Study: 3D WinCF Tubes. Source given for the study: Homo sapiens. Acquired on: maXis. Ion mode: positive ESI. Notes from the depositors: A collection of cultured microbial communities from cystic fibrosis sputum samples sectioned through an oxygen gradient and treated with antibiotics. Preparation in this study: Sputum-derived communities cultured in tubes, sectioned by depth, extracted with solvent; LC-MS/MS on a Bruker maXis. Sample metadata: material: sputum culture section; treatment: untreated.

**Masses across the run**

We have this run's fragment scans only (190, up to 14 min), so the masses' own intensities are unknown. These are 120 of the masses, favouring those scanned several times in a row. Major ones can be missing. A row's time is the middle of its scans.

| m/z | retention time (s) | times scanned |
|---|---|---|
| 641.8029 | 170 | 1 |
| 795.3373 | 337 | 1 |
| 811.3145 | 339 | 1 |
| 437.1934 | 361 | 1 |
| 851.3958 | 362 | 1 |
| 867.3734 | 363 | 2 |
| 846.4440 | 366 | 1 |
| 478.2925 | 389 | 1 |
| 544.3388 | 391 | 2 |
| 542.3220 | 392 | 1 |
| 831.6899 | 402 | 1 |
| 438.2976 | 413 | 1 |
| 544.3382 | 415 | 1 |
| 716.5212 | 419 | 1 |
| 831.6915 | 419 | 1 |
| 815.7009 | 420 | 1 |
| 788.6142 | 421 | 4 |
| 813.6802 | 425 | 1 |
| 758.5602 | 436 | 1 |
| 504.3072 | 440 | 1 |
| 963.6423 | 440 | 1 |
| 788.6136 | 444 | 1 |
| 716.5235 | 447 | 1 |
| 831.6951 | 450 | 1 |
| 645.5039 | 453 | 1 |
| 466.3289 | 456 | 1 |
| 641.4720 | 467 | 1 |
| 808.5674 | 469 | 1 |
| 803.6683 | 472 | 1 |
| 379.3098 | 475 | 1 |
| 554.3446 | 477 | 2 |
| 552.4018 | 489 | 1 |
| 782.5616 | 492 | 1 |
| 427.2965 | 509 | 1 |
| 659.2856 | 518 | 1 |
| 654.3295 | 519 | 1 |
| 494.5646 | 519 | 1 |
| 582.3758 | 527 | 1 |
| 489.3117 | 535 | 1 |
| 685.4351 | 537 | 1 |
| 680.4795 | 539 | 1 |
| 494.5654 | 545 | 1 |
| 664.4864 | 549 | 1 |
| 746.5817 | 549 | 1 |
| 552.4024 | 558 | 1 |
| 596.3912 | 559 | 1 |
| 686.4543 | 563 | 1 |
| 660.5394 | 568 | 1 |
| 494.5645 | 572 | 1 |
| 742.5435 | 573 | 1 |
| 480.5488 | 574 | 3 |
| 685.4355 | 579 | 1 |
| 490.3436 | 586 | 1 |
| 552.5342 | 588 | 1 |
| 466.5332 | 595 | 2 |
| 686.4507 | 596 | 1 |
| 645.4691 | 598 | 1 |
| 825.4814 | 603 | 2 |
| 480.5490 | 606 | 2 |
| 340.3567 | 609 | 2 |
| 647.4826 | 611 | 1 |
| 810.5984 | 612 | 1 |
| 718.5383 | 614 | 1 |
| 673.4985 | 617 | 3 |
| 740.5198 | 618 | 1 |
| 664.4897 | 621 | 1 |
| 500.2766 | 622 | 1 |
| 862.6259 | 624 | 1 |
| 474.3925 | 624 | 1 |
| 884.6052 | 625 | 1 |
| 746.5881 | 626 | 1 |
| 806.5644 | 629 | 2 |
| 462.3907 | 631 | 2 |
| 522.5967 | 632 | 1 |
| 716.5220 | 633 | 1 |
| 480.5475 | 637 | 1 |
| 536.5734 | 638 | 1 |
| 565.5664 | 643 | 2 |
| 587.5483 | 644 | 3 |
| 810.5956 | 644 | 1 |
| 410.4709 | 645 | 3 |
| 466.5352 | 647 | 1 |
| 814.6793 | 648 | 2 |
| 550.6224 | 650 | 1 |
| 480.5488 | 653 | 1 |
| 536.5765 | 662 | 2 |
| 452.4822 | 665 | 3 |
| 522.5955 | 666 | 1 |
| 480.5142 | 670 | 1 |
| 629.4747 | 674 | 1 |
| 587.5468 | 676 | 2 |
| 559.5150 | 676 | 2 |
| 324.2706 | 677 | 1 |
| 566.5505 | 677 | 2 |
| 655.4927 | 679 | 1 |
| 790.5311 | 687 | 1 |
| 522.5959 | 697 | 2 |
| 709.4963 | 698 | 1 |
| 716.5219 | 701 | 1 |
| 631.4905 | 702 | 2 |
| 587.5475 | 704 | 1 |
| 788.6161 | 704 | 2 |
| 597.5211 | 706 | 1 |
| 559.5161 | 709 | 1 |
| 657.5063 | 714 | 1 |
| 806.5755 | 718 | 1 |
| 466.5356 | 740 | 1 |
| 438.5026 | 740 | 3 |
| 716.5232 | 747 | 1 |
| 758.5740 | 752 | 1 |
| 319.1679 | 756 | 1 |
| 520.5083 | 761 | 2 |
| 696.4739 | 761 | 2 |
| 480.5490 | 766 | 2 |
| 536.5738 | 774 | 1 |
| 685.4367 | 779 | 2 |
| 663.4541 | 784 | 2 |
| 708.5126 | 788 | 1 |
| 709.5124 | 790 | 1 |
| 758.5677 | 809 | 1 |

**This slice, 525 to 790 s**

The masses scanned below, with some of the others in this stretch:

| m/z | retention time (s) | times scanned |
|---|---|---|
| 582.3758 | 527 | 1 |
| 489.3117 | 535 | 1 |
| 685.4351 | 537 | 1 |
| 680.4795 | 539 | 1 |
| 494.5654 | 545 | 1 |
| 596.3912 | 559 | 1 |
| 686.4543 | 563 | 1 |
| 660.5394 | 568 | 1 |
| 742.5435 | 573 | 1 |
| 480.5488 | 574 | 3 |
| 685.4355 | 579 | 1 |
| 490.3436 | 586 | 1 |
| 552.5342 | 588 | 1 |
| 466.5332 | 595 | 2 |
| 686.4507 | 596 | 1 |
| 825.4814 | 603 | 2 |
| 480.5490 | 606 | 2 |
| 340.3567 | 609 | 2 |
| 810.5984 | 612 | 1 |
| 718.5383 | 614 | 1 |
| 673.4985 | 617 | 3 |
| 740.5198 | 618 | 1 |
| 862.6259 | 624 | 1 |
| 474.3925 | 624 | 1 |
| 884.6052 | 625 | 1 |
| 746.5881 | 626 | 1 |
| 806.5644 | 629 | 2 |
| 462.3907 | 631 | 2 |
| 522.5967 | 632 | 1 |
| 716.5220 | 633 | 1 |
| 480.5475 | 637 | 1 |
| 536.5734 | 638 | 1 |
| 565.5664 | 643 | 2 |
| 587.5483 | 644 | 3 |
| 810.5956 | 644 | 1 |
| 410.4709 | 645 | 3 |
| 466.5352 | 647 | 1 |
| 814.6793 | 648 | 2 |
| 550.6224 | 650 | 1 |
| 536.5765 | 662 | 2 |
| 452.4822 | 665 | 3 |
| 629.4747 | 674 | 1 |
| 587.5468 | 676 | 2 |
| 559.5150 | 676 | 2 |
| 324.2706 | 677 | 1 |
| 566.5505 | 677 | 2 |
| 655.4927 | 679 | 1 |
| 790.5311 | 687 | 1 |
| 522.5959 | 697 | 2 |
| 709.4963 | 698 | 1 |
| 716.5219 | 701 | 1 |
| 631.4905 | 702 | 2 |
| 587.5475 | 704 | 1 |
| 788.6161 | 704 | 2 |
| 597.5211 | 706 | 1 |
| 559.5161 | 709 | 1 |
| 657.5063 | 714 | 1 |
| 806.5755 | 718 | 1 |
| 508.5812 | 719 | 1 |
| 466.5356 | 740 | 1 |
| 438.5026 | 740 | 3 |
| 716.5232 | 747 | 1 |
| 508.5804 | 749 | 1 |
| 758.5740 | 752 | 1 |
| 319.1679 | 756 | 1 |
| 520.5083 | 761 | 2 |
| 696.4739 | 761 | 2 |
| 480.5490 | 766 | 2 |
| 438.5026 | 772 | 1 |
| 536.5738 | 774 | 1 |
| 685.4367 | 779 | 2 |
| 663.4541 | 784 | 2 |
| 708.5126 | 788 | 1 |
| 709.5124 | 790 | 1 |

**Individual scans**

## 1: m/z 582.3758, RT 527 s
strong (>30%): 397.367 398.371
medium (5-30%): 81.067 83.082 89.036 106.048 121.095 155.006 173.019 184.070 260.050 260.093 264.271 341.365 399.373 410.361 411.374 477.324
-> Probably LPS 22:0, C28H56NO9P, as [M+H]+.
Fragment ions:
  m/z 106.048 C3H8NO3+
  m/z 173.019 C3H10O6P+
  m/z 397.367 C25H49O3+
  m/z 410.361 C25H48NO3+

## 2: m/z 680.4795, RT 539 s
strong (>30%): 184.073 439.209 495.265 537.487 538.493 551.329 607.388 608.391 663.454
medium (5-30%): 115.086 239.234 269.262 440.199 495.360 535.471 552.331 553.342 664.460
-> Best ion formula, uncertain: C42H67NO4P+. Likely class: Organic phosphoric acids and derivatives.
Fragment ions:
  m/z 239.234 C16H31O+
  m/z 440.199 C25H31NO4P+
  m/z 495.265 C30H40O4P+
  m/z 495.360 C29H52O4P+
  m/z 538.493 C37H64NO+
  m/z 551.329 C34H48O4P+
  m/z 553.342 C34H50O4P+
  m/z 607.388 C38H56O4P+
  m/z 663.454 C42H64O4P+

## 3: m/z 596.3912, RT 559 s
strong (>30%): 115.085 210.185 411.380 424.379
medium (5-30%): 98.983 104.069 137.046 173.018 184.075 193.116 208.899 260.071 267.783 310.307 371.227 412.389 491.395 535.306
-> Tentatively the lipid PS O-23:0 (C29H58NO9P, [M+H]+).

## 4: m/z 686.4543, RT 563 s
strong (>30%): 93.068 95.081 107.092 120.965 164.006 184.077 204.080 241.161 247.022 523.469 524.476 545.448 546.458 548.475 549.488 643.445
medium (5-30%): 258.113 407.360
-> Precursor loses HNCO to 643.445. Formula: undetermined. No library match.

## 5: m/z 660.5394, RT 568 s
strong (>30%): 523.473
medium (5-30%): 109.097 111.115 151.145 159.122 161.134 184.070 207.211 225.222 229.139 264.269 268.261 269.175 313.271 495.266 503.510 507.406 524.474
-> Best ion formula, uncertain: C37H74NO8+.
Fragment ions:
  m/z 207.211 C15H27+
  m/z 225.222 C15H29O+
  m/z 264.269 C18H34N+
  m/z 268.261 C17H34NO+
  m/z 269.175 C15H25O4+
  m/z 313.271 C19H37O3+

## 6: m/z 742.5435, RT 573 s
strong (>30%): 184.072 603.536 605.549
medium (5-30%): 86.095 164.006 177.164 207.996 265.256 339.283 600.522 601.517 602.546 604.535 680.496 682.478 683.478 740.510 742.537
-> Best ion formula, uncertain: C41H77NO8P+. Likely class: Glycerophospholipids. A better scan would help confirm this.
Fragment ions:
  m/z 177.164 C13H21+
  m/z 601.517 C39H69O4+
  m/z 602.546 C39H72NO3+
  m/z 603.536 C39H71O4+
  m/z 605.549 C39H73O4+
  m/z 680.496 C39H71NO6P+
  m/z 682.478 C38H69NO7P+
  m/z 742.537 C41H77NO8P+ precursor

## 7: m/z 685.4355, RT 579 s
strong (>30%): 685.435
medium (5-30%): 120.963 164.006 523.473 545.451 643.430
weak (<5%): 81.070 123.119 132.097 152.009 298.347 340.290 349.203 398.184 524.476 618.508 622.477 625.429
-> Fragments with one fitting formula: 81.070 C6H9+. Formula: undetermined. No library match.

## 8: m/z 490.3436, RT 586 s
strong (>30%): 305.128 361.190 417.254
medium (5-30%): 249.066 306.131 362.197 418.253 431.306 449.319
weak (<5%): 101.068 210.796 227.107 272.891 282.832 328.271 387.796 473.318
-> Best ion formula, uncertain: C31H44N3O2+. A better scan would help confirm this.
Fragment ions:
  m/z 227.107 C15H15O2+
  m/z 249.066 C15H9N2O2+
  m/z 305.128 C19H17N2O2+
  m/z 328.271 C21H34N3+
  m/z 361.190 C23H25N2O2+
  m/z 417.254 C27H33N2O2+
  m/z 431.306 C29H39N2O+
  m/z 473.318 C31H41N2O2+

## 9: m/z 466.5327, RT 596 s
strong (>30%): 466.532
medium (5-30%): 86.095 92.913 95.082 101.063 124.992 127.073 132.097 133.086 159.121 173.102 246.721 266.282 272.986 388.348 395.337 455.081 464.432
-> Best ion formula, uncertain: C32H68N+. A better scan would help confirm this.

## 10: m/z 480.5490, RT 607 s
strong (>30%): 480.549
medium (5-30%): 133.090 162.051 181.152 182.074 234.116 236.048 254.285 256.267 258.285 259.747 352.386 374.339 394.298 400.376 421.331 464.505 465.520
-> Best ion formula, uncertain: C33H70N+.

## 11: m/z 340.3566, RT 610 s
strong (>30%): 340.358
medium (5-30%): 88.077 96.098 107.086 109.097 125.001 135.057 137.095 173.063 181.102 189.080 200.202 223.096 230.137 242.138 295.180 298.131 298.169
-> Best ion formula, uncertain: C22H46NO+. The call may need more than this one scan.

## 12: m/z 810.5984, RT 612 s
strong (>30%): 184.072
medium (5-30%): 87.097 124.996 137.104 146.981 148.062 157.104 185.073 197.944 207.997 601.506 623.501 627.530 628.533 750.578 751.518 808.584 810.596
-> Probably PC 38:4, C46H84NO8P, as [M+H]+.
Fragment ions:
  m/z 197.944 C2HNO8P+
  m/z 623.501 C34H72O7P+
  m/z 627.530 C41H71O4+
  m/z 750.578 C44H81NO6P+
  m/z 810.596 C46H85NO8P+ precursor

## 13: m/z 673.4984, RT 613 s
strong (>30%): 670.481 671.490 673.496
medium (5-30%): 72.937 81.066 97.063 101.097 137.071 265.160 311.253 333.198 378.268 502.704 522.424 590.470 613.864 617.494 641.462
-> Best ion formula, uncertain: C39H70NaO7+. This ion alone may not settle the call.

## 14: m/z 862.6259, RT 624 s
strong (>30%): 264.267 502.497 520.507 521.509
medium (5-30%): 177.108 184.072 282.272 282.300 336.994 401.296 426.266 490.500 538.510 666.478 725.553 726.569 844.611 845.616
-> Ion C46H88NO13+, likely [M+H]+ of C46H87NO13; structure open. Likely class: Sphingolipids.
Fragment ions:
  m/z 264.267 C18H34N+
  m/z 490.500 C33H64NO+
  m/z 502.497 C34H64NO+
  m/z 520.507 C34H66NO2+
  m/z 666.478 C34H68NO11+
  m/z 725.553 C42H77O9+
  m/z 844.611 C46H86NO12+

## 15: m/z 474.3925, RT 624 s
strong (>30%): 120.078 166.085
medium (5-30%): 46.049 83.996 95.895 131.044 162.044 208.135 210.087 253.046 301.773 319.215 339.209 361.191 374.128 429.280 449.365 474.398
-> Ion C30H52NO3+, likely [M+H]+ of C30H51NO3; structure open. Likely class: Carboxylic acids and derivatives.
Structure candidates for C30H51NO3 [M+H]+, most likely first:
  Phe-C21:0, CCCCCCCCCCCCCCCCCCCCC(=O)NC(Cc1ccccc1)C(=O)O (in silico): 8%
  propan-2-yl (2S)-2-(octadecanoylamino)-3-phenylpropanoate, CCCCCCCCCCCCCCCCCC(=O)NC(Cc1ccccc1)C(=O)OC(C)C: 4%
  none of these: 88%
Fragment ions:
  m/z 166.085 C9H12NO2+
  m/z 474.398 C30H52NO3+ precursor

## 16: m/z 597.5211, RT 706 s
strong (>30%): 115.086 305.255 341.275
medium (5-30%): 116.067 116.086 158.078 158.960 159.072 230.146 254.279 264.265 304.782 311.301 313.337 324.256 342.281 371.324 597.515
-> Best ion formula, uncertain: C35H69N2O5+. Much of the strong signal is not assigned to this ion.

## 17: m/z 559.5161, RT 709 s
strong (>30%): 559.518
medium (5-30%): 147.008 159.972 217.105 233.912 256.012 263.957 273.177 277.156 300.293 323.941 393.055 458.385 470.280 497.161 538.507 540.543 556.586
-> Best ion formula, uncertain: C34H68N2NaO2+. This ion alone may not settle the call.

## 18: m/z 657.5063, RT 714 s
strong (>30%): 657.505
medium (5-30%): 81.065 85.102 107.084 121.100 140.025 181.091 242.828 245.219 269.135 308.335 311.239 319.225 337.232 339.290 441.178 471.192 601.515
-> Best ion formula, uncertain: C39H70NaO6+. The call may need more than this one scan.

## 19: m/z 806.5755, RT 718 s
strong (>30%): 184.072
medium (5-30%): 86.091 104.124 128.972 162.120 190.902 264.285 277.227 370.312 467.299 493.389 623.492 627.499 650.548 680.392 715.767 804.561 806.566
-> Tentatively the lipid PC 38:6 (C46H80NO8P, [M+H]+). A better scan would help confirm this.
Fragment ions:
  m/z 128.972 C4H2O3P+
  m/z 370.312 C25H40NO+
  m/z 493.389 C30H53O5+

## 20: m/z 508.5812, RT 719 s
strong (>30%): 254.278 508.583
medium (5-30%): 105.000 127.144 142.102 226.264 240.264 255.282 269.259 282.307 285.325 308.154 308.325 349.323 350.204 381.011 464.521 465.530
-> Best ion formula, uncertain: C35H74N+. A better scan would help confirm this. Much of the strong signal is not assigned to this ion.

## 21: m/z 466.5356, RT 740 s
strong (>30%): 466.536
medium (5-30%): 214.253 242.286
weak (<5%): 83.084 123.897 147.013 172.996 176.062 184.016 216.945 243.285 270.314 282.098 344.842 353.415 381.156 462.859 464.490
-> Best ion formula, uncertain: C32H68N+.

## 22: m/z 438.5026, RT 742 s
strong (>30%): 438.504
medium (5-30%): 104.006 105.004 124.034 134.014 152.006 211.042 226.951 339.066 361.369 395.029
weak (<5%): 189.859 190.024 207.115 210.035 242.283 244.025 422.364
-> Best ion formula, uncertain: C30H64N+.

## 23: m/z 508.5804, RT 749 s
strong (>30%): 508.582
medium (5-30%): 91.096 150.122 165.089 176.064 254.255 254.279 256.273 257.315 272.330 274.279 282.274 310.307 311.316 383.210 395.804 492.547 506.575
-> Best ion formula, uncertain: C35H74N+. A better scan would help confirm this.

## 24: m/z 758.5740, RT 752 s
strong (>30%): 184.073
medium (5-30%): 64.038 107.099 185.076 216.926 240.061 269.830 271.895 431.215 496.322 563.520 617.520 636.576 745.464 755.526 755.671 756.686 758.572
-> Tentatively the lipid PC 34:2 (C42H80NO8P, [M+H]+). A better scan would help confirm this.
Fragment ions:
  m/z 64.038 CH6NO2+
  m/z 240.061 C7H15NO6P+
  m/z 431.215 C21H36O7P+
  m/z 563.520 C40H67O+
  m/z 758.572 C42H81NO8P+ precursor

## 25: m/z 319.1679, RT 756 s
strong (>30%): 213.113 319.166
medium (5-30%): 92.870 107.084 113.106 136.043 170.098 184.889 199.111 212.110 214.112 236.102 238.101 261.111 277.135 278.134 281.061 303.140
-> Best ion formula, uncertain: C20H24NaO2+. This ion alone may not settle the call. Much of the strong signal is not assigned to this ion.

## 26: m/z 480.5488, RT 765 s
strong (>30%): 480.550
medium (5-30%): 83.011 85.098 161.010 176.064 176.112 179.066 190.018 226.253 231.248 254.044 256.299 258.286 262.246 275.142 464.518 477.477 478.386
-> Best ion formula, uncertain: C33H70N+. A better scan would help confirm this.

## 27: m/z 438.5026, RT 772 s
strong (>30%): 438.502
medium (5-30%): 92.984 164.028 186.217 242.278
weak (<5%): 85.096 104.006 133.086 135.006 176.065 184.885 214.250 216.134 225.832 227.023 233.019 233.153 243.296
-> Best ion formula, uncertain: C30H64N+. A better scan would help confirm this.

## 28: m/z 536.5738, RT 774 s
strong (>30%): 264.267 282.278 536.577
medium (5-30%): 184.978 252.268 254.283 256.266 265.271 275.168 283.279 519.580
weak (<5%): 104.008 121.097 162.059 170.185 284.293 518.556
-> Tentatively N-octadecyloctadecanamide, CCCCCCCCCCCCCCCCCCNC(=O)CCCCCCCCCCCCCCCCC or a related isomer (C36H73NO, [M+H]+). A better scan would help confirm this.
Fragment ions:
  m/z 252.268 C17H34N+
  m/z 254.283 C17H36N+
  m/z 264.267 C18H34N+
  m/z 282.278 C18H36NO+
  m/z 284.293 C18H38NO+
  m/z 536.577 C36H74NO+ precursor

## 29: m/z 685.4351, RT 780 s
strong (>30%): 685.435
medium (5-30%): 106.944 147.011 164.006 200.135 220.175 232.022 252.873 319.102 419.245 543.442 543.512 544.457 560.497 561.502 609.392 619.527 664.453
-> Best ion formula, uncertain: C42H63NaO4P+. This ion alone may not settle the call.

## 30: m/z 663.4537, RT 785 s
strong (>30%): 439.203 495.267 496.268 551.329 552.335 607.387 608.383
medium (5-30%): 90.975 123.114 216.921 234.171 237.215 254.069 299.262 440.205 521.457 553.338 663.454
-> [M+H]+ of C42H63O4P, probably Tris(2,4-di-tert-butylphenyl)phosphate, CC(C)(C)c1ccc(OP(=O)(Oc2ccc(C(C)(C)C)cc2C(C)(C)C)Oc2ccc(C(C)(C)C)cc2C(C)(C)C)c(C(C)(C)C)c1. Likely class: Organic phosphoric acids and derivatives.
Structure candidates for C42H63O4P [M+H]+, most likely first:
  Tris(2,4-di-tert-butylphenyl)phosphate, CC(C)(C)c1ccc(OP(=O)(Oc2ccc(C(C)(C)C)cc2C(C)(C)C)Oc2ccc(C(C)(C)C)cc2C(C)(C)C)c(C(C)(C)C)c1: 77%
  none of these: 23%
Fragment ions:
  m/z 439.203 C26H32O4P+
  m/z 495.267 C30H40O4P+
  m/z 551.329 C34H48O4P+
  m/z 607.387 C38H56O4P+
  m/z 663.454 C42H64O4P+ precursor

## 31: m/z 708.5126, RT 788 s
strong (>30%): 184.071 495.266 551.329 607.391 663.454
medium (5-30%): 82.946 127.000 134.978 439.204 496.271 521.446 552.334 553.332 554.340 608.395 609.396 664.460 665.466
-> Precursor loses C2H7N to 663.454. Formula: undetermined. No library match.

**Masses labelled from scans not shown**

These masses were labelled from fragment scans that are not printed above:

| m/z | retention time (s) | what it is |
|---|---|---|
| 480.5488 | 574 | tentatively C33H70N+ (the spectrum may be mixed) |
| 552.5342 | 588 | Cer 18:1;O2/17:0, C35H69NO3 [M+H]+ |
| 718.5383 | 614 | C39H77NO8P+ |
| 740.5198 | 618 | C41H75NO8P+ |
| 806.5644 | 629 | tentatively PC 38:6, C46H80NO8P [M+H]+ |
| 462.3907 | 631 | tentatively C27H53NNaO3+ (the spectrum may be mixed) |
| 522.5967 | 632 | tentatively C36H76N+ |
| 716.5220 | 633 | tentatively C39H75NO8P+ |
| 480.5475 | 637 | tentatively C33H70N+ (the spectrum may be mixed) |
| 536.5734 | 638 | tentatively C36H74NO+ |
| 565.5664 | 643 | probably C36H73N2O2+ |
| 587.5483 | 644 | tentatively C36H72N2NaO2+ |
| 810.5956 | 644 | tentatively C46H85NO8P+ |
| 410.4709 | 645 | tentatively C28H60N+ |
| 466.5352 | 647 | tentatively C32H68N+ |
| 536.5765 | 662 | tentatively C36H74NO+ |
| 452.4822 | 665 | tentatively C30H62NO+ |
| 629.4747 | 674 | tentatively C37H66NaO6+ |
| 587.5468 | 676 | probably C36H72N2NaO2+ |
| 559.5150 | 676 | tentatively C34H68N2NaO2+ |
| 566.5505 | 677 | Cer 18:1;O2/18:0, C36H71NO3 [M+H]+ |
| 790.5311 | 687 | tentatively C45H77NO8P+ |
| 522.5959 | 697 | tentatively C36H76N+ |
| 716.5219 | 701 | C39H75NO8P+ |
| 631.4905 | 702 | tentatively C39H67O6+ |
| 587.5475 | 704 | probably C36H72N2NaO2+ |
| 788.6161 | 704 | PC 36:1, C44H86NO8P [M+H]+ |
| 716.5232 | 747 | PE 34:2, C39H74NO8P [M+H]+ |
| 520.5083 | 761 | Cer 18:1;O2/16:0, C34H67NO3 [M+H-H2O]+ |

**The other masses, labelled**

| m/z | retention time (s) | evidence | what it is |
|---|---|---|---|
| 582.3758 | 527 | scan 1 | likely LPS 22:0, C28H56NO9P [M+H]+ |
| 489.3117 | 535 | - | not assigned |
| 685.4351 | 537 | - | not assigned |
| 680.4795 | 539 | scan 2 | tentatively C42H67NO4P+ |
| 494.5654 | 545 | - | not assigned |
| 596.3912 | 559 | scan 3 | tentatively PS O-23:0, C29H58NO9P [M+H]+ |
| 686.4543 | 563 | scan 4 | not assigned |
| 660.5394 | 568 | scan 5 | tentatively C37H74NO8+ |
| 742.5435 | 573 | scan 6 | tentatively C41H77NO8P+ |
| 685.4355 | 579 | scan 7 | not assigned |
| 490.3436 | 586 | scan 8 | tentatively C31H44N3O2+ |
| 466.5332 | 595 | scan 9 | tentatively C32H68N+ |
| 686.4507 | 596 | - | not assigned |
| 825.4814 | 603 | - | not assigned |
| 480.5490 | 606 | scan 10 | tentatively C33H70N+ |
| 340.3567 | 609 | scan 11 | tentatively C22H46NO+ |
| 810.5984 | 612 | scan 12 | likely PC 38:4, C46H84NO8P [M+H]+ |
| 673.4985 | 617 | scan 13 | tentatively C39H70NaO7+ |
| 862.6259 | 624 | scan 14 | probably C46H87NO13 [M+H]+ |
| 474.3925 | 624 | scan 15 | probably C30H51NO3 [M+H]+ |
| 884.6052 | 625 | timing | probably [M+Na]+ of the molecule that gives 862.6259 (C46H87NO13) |
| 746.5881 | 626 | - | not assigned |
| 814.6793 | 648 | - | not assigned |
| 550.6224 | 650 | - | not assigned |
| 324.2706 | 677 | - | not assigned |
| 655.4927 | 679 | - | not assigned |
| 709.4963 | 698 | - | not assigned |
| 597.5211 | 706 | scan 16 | tentatively C35H69N2O5+ (the spectrum may be mixed) |
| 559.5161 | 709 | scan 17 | tentatively C34H68N2NaO2+ |
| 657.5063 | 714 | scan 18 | tentatively C39H70NaO6+ |
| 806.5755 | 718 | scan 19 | tentatively PC 38:6, C46H80NO8P [M+H]+ |
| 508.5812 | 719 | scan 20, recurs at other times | tentatively C35H74N+ (the spectrum may be mixed) (perhaps background, or a peak's tail) |
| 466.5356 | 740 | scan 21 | tentatively C32H68N+ |
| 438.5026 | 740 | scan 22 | tentatively C30H64N+ |
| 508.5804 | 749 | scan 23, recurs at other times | tentatively C35H74N+ (perhaps background, or a peak's tail) |
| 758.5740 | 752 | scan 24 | tentatively PC 34:2, C42H80NO8P [M+H]+ |
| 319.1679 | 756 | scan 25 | tentatively C20H24NaO2+ (the spectrum may be mixed) |
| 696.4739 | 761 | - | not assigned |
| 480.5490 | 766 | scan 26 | tentatively C33H70N+ |
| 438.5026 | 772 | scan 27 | tentatively C30H64N+ |
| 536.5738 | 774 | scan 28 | tentatively N-octadecyloctadecanamide or an isomer, C36H73NO [M+H]+, usually a lab contaminant |
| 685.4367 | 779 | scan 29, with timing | probably [M+Na]+ of the molecule that gives 663.4541 (likely Tris(2,4-di-tert-butylphenyl)phosphate), usually a lab contaminant |
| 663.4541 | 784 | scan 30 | likely Tris(2,4-di-tert-butylphenyl)phosphate, C42H63O4P [M+H]+, usually a lab contaminant |
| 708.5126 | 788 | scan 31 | not assigned |
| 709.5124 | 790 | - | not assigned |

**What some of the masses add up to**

- At 624 s, 2 masses probably come from one molecule, C46H87NO13: 862.6259 [M+H]+ and 884.6052 [M+Na]+.
- At 784 s, 2 masses probably come from one molecule, likely Tris(2,4-di-tert-butylphenyl)phosphate (C42H63O4P), usually a lab contaminant: 663.4541 [M+H]+ and 685.4367 [M+Na]+.